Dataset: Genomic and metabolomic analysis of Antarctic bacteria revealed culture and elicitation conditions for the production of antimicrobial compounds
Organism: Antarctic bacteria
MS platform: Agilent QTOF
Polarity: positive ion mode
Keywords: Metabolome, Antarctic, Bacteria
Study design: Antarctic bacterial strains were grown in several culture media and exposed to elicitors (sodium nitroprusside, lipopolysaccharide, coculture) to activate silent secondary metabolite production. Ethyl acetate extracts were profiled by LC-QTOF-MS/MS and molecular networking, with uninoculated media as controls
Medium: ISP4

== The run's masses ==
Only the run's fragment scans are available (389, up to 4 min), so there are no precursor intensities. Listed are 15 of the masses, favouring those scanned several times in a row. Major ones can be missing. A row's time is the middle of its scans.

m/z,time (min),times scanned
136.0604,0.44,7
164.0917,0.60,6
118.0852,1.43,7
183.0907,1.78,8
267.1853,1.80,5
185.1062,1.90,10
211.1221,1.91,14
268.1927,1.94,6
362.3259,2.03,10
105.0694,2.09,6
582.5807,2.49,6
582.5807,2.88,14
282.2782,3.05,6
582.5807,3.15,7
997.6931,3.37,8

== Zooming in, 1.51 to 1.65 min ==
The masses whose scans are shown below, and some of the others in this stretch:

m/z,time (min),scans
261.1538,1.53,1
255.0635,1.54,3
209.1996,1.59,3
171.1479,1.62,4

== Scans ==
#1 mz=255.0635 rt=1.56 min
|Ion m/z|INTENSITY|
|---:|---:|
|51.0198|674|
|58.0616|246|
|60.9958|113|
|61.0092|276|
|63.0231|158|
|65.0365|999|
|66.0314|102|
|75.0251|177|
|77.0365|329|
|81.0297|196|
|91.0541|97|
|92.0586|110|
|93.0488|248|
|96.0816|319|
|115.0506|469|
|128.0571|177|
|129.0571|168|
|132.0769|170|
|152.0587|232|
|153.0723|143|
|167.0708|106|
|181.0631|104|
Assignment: Ion formula probably C15H11O4+. Much of the strong signal is not assigned to this ion.

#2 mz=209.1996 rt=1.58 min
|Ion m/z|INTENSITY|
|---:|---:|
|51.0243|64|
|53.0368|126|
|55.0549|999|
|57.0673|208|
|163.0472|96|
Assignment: Ion C13H25N2+, likely [M+H]+ of C13H24N2; structure open.
Peak assignments:
  51.0243 C4H3+ (C9H22N2 lost)
  53.0368 C4H5+ (C9H20N2 lost)
  55.0549 C4H7+ (C9H18N2 lost)
Ranked candidates for C13H24N2 [M+H]+:
  CC=CC(=CN(N)CC1CC1)C(C)(C)C (0.11)
  something else (0.89)

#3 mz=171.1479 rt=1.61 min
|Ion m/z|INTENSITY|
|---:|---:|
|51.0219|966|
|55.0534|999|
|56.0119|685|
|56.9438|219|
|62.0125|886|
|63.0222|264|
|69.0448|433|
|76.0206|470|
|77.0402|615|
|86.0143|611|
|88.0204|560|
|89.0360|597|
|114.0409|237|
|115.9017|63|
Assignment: Ion formula C9H19N2O+; adduct and structure open. A better scan would help confirm this.

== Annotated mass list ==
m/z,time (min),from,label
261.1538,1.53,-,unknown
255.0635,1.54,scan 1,tentatively C15H11O4+ (the spectrum may be mixed)
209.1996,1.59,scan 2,probably C13H24N2 [M+H]+
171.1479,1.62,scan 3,probably C9H19N2O+